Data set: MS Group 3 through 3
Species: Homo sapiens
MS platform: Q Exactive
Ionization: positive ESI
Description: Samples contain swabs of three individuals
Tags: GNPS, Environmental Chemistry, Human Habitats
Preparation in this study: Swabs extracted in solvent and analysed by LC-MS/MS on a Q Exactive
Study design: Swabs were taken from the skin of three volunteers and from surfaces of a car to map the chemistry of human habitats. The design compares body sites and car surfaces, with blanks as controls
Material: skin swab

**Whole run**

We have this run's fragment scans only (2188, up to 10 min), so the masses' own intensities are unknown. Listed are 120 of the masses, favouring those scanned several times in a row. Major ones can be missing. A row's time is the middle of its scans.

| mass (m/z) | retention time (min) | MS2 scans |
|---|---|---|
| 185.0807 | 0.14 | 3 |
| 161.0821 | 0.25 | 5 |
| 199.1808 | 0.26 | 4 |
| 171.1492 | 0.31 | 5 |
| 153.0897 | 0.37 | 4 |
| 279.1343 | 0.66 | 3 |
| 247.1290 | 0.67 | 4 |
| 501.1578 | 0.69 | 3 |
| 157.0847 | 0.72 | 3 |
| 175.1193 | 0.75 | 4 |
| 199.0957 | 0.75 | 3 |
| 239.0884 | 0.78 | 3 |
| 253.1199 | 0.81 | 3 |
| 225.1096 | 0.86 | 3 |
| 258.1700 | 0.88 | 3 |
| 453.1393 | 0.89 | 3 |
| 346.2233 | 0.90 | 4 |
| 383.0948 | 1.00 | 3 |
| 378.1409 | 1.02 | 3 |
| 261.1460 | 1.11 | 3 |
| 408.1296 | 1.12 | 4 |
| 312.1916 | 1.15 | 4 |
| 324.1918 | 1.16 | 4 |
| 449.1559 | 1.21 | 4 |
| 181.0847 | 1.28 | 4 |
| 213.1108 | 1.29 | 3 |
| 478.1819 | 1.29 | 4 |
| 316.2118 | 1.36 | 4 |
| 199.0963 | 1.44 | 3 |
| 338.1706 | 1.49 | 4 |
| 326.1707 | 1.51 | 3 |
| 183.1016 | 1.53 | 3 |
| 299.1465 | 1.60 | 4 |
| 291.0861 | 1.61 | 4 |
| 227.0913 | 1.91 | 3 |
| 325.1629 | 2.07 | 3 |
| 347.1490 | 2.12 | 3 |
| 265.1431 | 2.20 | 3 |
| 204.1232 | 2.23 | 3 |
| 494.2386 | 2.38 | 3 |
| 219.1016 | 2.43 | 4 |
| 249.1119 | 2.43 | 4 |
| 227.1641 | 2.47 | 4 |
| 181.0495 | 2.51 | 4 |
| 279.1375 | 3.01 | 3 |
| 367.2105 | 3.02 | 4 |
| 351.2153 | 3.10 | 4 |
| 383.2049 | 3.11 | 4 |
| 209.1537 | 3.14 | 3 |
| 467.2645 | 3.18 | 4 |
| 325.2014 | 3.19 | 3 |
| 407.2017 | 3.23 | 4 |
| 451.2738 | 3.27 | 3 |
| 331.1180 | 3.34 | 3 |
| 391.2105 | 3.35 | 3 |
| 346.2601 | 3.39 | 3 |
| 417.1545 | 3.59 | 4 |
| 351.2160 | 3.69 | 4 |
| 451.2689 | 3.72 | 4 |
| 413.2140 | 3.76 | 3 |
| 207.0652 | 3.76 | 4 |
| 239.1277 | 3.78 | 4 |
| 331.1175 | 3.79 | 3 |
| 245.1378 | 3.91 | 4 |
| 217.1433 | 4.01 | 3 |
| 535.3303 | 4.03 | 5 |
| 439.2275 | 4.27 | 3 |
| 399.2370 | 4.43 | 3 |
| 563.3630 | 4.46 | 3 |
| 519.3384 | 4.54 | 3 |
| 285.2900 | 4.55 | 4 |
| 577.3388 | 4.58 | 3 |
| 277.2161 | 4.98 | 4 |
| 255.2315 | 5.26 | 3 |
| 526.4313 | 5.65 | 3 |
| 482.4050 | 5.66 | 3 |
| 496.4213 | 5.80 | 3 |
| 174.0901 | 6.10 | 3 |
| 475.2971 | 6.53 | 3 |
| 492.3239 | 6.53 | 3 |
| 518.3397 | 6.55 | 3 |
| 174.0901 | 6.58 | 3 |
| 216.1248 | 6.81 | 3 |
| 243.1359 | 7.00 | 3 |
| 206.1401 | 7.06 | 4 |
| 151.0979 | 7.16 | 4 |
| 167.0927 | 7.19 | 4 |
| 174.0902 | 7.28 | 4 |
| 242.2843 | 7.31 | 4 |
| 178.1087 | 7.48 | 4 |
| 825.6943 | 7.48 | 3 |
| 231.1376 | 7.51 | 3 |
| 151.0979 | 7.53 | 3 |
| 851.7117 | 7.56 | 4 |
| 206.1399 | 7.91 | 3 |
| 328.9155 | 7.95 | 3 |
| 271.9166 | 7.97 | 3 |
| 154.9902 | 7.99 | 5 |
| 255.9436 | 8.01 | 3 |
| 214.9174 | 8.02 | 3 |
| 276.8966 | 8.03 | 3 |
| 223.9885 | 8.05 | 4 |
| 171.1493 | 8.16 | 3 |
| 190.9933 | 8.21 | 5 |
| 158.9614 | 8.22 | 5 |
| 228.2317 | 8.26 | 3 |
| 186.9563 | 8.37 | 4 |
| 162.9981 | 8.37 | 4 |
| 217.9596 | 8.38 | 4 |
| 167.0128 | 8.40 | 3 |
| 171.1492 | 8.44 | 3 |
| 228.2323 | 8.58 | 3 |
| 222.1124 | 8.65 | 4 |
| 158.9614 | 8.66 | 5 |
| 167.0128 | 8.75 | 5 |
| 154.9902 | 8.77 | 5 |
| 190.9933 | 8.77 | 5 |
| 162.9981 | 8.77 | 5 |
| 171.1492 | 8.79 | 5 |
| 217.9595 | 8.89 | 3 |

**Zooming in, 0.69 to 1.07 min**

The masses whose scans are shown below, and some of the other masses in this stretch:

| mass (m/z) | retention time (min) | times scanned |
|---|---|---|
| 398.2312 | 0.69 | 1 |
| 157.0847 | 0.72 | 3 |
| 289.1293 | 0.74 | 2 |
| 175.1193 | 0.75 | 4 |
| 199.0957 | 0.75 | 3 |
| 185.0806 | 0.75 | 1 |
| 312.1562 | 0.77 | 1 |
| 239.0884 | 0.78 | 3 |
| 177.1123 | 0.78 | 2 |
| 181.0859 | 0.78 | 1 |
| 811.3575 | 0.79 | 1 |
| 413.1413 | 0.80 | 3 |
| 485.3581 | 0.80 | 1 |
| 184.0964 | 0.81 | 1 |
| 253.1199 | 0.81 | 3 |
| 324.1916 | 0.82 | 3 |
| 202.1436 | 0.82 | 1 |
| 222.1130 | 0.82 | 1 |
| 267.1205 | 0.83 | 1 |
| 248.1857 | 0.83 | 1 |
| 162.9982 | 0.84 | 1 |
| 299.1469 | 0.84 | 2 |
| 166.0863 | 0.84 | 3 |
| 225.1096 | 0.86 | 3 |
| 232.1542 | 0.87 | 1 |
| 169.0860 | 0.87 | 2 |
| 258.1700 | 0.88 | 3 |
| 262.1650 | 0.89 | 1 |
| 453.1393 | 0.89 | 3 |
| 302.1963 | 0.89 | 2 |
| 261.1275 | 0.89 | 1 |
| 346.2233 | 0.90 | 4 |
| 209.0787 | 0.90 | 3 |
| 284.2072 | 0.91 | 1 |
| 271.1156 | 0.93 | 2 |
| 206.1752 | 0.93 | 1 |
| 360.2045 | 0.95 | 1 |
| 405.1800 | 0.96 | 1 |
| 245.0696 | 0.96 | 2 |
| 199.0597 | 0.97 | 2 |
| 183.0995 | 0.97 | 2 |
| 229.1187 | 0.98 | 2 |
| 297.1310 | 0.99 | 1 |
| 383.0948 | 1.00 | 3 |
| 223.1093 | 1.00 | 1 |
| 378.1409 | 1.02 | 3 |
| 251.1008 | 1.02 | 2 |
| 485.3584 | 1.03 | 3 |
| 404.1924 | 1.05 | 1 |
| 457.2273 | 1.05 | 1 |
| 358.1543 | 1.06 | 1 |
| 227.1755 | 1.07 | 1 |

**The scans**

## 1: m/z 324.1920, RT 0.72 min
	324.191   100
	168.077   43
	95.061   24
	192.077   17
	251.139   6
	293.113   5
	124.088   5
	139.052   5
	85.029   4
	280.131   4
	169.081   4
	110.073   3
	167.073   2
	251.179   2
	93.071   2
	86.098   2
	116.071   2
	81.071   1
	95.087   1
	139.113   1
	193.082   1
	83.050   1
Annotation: Best ion formula, uncertain: C16H26N3O4+. Confidence 0.63.
Assigned peaks:
  85.029 = C4H5O2+
  95.061 = C5H7N2+
  168.077 = C7H10N3O2+
  192.077 = C9H10N3O2+
  251.139 = C13H19N2O3+
  324.191 = C16H26N3O4+ (precursor)

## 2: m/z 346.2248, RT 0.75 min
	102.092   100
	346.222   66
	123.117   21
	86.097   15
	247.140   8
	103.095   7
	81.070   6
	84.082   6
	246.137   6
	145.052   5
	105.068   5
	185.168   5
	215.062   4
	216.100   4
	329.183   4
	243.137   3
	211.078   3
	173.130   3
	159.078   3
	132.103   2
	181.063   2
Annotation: Small ions: 123.117 C9H15+, 102.092 C5H12NO+, 86.097 C5H12N+, 81.070 C6H9+. Possible markers: 86.097 (leucine or isoleucine immonium).

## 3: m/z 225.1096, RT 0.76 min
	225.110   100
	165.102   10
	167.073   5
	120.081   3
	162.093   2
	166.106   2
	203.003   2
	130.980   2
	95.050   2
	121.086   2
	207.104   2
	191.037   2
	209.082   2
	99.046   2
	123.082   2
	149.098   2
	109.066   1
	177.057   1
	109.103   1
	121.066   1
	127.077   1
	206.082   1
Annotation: Small ions: 165.102 C9H13N2O+, 120.081 C8H10N+. Possible markers: 120.081 (phenylalanine immonium).

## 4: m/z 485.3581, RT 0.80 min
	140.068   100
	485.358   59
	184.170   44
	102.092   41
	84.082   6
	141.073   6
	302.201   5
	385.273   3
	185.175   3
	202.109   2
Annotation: Best ion formula, uncertain: C26H49N2O6+. A better scan would help confirm this.

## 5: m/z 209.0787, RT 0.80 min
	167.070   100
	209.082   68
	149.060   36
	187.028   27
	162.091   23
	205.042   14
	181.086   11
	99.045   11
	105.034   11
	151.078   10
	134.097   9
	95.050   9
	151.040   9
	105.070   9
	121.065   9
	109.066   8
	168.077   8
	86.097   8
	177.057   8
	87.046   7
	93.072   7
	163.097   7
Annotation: Small ions: 168.077 C7H10N3O2+, 99.045 C5H7O2+, 95.050 C6H7O+.

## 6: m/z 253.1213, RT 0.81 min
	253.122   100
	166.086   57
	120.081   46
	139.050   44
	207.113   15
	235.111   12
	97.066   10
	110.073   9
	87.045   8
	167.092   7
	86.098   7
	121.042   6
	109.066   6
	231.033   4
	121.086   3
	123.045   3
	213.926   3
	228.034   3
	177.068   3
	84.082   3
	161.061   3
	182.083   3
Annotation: Precursor loses H2O to 235.111. Small ions: 120.081 C8H10N+. Possible markers: 120.081 (phenylalanine immonium). Tentative formulas, best first: C9H21N2O4S+ 0.08.

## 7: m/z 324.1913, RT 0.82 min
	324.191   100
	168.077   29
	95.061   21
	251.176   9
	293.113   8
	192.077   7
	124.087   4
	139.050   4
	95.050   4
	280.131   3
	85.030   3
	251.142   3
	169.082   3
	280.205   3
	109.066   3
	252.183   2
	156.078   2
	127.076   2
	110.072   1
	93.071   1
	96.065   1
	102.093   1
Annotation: Best ion formula, uncertain: C16H26N3O4+. Confidence 0.63.
Assigned peaks:
  95.050 = C6H7O+
  95.061 = C5H7N2+
  124.087 = C6H10N3+
  127.076 = C7H11O2+
  139.050 = C6H7N2O2+
  156.078 = C6H10N3O2+
  168.077 = C7H10N3O2+
  192.077 = C9H10N3O2+
  251.176 = C14H23N2O2+
  324.191 = C16H26N3O4+ (precursor)

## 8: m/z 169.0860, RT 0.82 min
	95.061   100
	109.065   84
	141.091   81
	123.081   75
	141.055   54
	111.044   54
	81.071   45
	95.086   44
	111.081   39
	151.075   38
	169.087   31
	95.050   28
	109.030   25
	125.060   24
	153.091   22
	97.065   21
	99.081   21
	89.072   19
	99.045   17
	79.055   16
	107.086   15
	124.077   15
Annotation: Ion C9H13O3+, likely [M+H]+ of C9H12O3; structure open. Confidence 1.00.
Candidates for C9H12O3 [M+H]+, with the chance of each:
  Epoxyoxophorone, CC1(C)CC(=O)C2OC2(C)C1=O 9%
  8-oxaspiro[4.5]decane-7,9-dione, O=C1CC2(CCCC2)CC(=O)O1 4%
  3-pent-2-en-2-yloxolane-2,5-dione, CCC=C(C)C1CC(=O)OC1=O 4%
  9-oxo-3,6,7,8-tetrahydro-2H-oxonine-2-carbaldehyde, O=CC1CC=CCCCC(=O)O1 4%
  methylhexahydrophthalic anhydride, CC12CCCCC1C(=O)OC2=O 3%
  none of these 76%
Assigned peaks:
  79.055 = C6H7+
  81.071 = C6H9+
  95.050 = C6H7O+
  95.086 = C7H11+
  99.045 = C5H7O2+
  99.081 = C6H11O+
  107.086 = C8H11+
  109.065 = C7H9O+
  111.044 = C6H7O2+
  111.081 = C7H11O+
  125.060 = C7H9O2+
  141.055 = C7H9O3+
  141.091 = C8H13O2+
  151.075 = C9H11O2+
  169.087 = C9H13O3+ (precursor)

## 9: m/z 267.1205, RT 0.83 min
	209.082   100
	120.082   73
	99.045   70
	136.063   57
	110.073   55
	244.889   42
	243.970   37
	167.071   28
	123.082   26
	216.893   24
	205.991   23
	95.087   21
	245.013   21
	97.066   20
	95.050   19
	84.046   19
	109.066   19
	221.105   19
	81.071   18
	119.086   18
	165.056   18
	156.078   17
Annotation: Unknown.

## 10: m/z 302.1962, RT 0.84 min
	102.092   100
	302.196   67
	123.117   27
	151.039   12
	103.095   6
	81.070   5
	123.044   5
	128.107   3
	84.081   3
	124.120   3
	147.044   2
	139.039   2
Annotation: [M+H]+ of C15H27NO5, probably CC1(C)CC(OC(=O)CCC(=O)O)CC(C)(C)N1CCO. Confidence 0.71.
Candidates for C15H27NO5 [M+H]+, with the chance of each:
  CC1(C)CC(OC(=O)CCC(=O)O)CC(C)(C)N1CCO 71%
  none of these 29%
Assigned peaks:
  81.070 = C6H9+
  102.092 = C5H12NO+
  123.044 = C7H7O2+
  123.117 = C9H15+
  151.039 = C8H7O3+
  302.196 = C15H28NO5+ (precursor)

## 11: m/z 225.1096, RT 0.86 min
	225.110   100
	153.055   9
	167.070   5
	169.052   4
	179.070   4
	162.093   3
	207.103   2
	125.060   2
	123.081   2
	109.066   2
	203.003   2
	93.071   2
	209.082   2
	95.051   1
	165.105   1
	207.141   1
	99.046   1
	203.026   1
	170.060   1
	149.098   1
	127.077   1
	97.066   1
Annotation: Ion C10H18NaO4+, likely [M+Na]+ of C10H18O4; structure open.

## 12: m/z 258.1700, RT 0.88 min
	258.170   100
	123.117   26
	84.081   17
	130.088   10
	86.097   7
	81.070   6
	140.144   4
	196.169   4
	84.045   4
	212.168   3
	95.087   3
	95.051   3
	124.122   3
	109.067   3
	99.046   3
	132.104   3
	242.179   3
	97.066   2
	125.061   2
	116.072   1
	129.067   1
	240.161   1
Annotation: Best ion formula, uncertain: C13H24NO4+. Confidence 0.81.
Assigned peaks:
  81.070 = C6H9+
  84.045 = C4H6NO+
  84.081 = C5H10N+
  86.097 = C5H12N+
  123.117 = C9H15+
  125.061 = C7H9O2+
  140.144 = C9H18N+
  196.169 = C12H22NO+
  258.170 = C13H24NO4+ (precursor)

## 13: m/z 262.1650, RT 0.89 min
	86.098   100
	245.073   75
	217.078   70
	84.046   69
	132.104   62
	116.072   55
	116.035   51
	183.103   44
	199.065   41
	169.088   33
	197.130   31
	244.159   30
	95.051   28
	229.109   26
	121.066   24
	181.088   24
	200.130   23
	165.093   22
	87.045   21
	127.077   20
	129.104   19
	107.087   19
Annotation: Best ion formula, uncertain: C12H24NO5+.

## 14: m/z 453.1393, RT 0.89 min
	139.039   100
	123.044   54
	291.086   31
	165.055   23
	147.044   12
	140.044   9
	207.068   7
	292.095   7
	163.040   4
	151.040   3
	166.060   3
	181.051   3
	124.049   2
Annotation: [M+H]+ of C21H24O11; a weak lead is Catechin 7-O-glucopyranoside, OCC1OC(Oc2cc(O)c3c(c2)OC(c2ccc(O)c(O)c2)C(O)C3)C(O)C(O)C1O or something close to it. Confidence 0.50. Class: Flavonoids.
Assigned peaks:
  123.044 = C7H7O2+
  139.039 = C7H7O3+
  147.044 = C9H7O2+
  163.040 = C9H7O3+
  165.055 = C9H9O3+
  291.086 = C15H15O6+

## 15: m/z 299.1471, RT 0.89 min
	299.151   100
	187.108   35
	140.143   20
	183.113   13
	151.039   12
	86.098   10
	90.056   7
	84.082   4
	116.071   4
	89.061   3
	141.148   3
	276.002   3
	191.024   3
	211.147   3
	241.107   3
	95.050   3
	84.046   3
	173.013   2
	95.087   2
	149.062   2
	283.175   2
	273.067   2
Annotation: Small ions: 140.143 C9H18N+, 116.071 C5H10NO2+.

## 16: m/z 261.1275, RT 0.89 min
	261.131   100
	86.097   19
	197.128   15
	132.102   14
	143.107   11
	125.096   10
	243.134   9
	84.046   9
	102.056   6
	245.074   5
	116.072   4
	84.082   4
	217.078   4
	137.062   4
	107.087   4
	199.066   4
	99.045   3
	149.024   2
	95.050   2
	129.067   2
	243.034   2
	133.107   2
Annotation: Small ions: 143.107 C8H15O2+, 132.102 C6H14NO2+, 95.050 C6H7O+, 86.097 C5H12N+. Possible markers: 86.097 (leucine or isoleucine immonium).

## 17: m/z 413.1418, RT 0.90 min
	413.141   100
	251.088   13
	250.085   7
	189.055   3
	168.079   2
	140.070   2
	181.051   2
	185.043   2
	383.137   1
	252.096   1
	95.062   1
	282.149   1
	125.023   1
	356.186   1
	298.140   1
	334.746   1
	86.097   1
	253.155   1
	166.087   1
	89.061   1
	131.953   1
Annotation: Ion C17H26NaO10+, likely [M+Na]+ of C17H26O10; structure open. A better scan would help confirm this. Confidence 0.90.
Candidates for C17H26O10 [M+Na]+, with the chance of each:
  COc1cc(CC(O)CO)cc(OC)c1OC1OC(CO)C(O)C(O)C1O 21%
  none of these 79%
Assigned peaks:
  125.023 = C6H5O3+
  168.079 = C9H12O3+•
  185.043 = C6H10NaO5+
  189.055 = C11H9O3+
  251.088 = C11H16NaO5+
  413.141 = C17H26NaO10+ (precursor)

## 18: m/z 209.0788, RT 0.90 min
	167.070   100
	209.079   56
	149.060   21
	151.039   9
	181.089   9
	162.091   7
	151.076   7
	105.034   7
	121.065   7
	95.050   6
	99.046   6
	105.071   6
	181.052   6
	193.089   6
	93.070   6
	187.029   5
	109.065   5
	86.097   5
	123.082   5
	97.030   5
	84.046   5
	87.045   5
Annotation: Best ion formula, uncertain: C9H14NaO4+. A better scan would help confirm this. Confidence 0.70.
Assigned peaks:
  93.070 = C7H9+
  95.050 = C6H7O+
  105.034 = C7H5O+
  109.065 = C7H9O+
  121.065 = C8H9O+
  149.060 = C9H9O2+
  151.076 = C9H11O2+
  167.070 = C9H11O3+
  209.079 = C9H14NaO4+ (precursor)

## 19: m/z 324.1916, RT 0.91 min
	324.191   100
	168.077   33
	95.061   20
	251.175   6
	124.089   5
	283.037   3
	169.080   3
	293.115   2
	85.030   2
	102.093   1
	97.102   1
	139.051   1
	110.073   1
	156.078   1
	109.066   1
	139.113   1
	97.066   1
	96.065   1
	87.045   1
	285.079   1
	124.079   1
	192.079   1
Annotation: Best ion formula, uncertain: C16H26N3O4+. Confidence 0.63.
Assigned peaks:
  95.061 = C5H7N2+
  168.077 = C7H10N3O2+
  251.175 = C14H23N2O2+
  324.191 = C16H26N3O4+ (precursor)

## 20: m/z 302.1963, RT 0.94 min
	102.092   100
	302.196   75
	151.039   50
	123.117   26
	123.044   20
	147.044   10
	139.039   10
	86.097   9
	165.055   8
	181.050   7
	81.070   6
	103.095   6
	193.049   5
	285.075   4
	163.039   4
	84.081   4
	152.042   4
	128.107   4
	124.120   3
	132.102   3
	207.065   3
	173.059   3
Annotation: [M+H]+ of C15H27NO5, probably CC1(C)CC(OC(=O)CCC(=O)O)CC(C)(C)N1CCO. Confidence 0.70.
Candidates for C15H27NO5 [M+H]+, with the chance of each:
  CC1(C)CC(OC(=O)CCC(=O)O)CC(C)(C)N1CCO 70%
  none of these 30%
Assigned peaks:
  81.070 = C6H9+
  86.097 = C5H12N+
  102.092 = C5H12NO+
  123.044 = C7H7O2+
  123.117 = C9H15+
  139.039 = C7H7O3+
  147.044 = C9H7O2+
  151.039 = C8H7O3+
  163.039 = C9H7O3+
  165.055 = C9H9O3+
  302.196 = C15H28NO5+ (precursor)

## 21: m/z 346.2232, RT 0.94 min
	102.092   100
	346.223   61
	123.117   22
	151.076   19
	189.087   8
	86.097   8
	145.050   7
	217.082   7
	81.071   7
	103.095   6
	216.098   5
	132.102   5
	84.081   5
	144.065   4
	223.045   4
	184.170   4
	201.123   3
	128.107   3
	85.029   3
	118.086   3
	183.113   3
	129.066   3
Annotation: Ion C17H32NO6+, likely [M+H]+ of C17H31NO6; structure open. A better scan would help confirm this. Confidence 0.82.
Candidates for C17H31NO6 [M+H]+, with the chance of each:
  CC1(C)CC(OC(=O)CCC(=O)OCCO)CC(C)(C)N1CCO (in silico) 13%
  CC1(C)CC(OCCOC(=O)CCC(=O)O)CC(C)(C)N1CCO (in silico) 4%
  none of these 83%
Assigned peaks:
  81.071 = C6H9+
  84.081 = C5H10N+
  86.097 = C5H12N+
  102.092 = C5H12NO+
  123.117 = C9H15+
  132.102 = C6H14NO2+
  144.065 = C6H10NO3+
  145.050 = C6H9O4+
  151.076 = C9H11O2+
  346.223 = C17H32NO6+ (precursor)

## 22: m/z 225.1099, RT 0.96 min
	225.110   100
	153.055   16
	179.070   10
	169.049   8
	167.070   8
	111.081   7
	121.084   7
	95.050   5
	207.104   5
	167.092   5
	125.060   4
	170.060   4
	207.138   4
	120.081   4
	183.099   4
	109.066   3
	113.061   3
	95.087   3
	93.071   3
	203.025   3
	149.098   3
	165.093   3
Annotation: Precursor loses C2H2O to 183.099. Small ions: 153.055 C8H9O3+, 120.081 C8H10N+, 111.081 C7H11O+. Possible markers: 120.081 (phenylalanine immonium).

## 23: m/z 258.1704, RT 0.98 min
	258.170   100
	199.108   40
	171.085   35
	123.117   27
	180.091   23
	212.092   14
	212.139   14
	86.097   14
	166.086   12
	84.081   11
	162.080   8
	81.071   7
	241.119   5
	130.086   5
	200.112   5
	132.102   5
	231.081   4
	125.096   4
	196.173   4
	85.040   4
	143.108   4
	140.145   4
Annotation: Best ion formula, uncertain: C13H24NO4+. A better scan would help confirm this.

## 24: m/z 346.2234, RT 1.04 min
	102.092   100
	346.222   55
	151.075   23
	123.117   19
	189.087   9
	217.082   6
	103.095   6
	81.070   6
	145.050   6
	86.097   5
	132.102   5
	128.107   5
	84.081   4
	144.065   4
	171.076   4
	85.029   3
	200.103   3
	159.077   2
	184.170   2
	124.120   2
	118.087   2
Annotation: Best ion formula, uncertain: C17H32NO6+. The call may need more than this one scan. Confidence 0.52.
Assigned peaks:
  81.070 = C6H9+
  84.081 = C5H10N+
  86.097 = C5H12N+
  102.092 = C5H12NO+
  123.117 = C9H15+
  128.107 = C7H14NO+
  132.102 = C6H14NO2+
  145.050 = C6H9O4+
  151.075 = C9H11O2+
  346.222 = C17H32NO6+ (precursor)

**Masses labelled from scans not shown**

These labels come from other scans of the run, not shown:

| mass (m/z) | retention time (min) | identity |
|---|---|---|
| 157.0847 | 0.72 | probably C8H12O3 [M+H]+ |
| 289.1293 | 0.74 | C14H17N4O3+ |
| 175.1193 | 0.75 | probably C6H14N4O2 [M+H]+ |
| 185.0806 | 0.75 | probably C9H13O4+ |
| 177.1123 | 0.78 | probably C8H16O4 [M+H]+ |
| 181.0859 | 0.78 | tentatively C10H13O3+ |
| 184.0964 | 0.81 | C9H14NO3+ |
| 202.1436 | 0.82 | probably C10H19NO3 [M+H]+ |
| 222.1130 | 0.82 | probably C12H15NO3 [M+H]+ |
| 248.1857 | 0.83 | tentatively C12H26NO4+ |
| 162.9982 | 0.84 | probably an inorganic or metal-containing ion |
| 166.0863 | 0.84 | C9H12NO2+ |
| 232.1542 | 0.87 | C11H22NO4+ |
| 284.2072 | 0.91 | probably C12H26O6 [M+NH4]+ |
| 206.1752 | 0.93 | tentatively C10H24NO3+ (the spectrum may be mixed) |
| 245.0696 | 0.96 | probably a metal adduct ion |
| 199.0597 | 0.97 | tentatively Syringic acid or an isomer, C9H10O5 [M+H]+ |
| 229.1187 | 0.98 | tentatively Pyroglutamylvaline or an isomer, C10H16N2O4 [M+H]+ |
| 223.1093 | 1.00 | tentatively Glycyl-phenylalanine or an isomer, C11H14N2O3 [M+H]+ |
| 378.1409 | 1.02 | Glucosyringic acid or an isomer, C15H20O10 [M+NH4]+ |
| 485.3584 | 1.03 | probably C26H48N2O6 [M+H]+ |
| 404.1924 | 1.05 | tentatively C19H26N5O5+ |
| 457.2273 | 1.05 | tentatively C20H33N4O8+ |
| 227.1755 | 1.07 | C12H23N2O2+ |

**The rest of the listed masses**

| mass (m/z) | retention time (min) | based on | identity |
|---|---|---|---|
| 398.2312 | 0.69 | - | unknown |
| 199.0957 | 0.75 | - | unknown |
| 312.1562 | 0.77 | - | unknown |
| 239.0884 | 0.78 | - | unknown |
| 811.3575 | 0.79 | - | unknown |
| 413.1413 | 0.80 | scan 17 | probably C17H26O10 [M+Na]+ |
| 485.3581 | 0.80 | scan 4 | tentatively C26H49N2O6+ |
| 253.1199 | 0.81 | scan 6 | unknown |
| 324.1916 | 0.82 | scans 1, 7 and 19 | tentatively C16H26N3O4+ |
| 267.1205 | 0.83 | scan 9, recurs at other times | unknown (perhaps background, or a peak's tail) |
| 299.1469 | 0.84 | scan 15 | unknown |
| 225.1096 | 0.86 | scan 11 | probably C10H18O4 [M+Na]+ |
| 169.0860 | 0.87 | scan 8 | probably C9H12O3 [M+H]+ |
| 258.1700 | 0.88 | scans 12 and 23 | tentatively C13H24NO4+ |
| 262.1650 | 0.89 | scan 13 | tentatively C12H24NO5+ |
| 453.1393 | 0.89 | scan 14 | tentatively Catechin 7-O-glucopyranoside or an isomer, C21H24O11 [M+H]+ |
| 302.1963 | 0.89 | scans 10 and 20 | likely CC1(C)CC(OC(=O)CCC(=O)O)CC(C)(C)N1CCO, C15H27NO5 [M+H]+, usually a lab contaminant |
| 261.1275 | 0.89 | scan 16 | unknown |
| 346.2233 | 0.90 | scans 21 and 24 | probably C17H31NO6 [M+H]+ |
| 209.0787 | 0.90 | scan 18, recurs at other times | tentatively C9H14NaO4+ (perhaps background, or a peak's tail) |
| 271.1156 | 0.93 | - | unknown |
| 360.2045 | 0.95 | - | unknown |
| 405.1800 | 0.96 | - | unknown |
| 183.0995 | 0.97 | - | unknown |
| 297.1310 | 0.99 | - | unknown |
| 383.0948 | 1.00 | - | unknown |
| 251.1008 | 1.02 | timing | probably [M+Na]+ of the molecule that gives 229.1187 (tentatively Pyroglutamylvaline or an isomer) |
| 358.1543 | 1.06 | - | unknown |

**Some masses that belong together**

- At 0.98 min, 2 masses probably come from one molecule, tentatively Pyroglutamylvaline or an isomer (C10H16N2O4): 229.1187 [M+H]+ and 251.1008 [M+Na]+.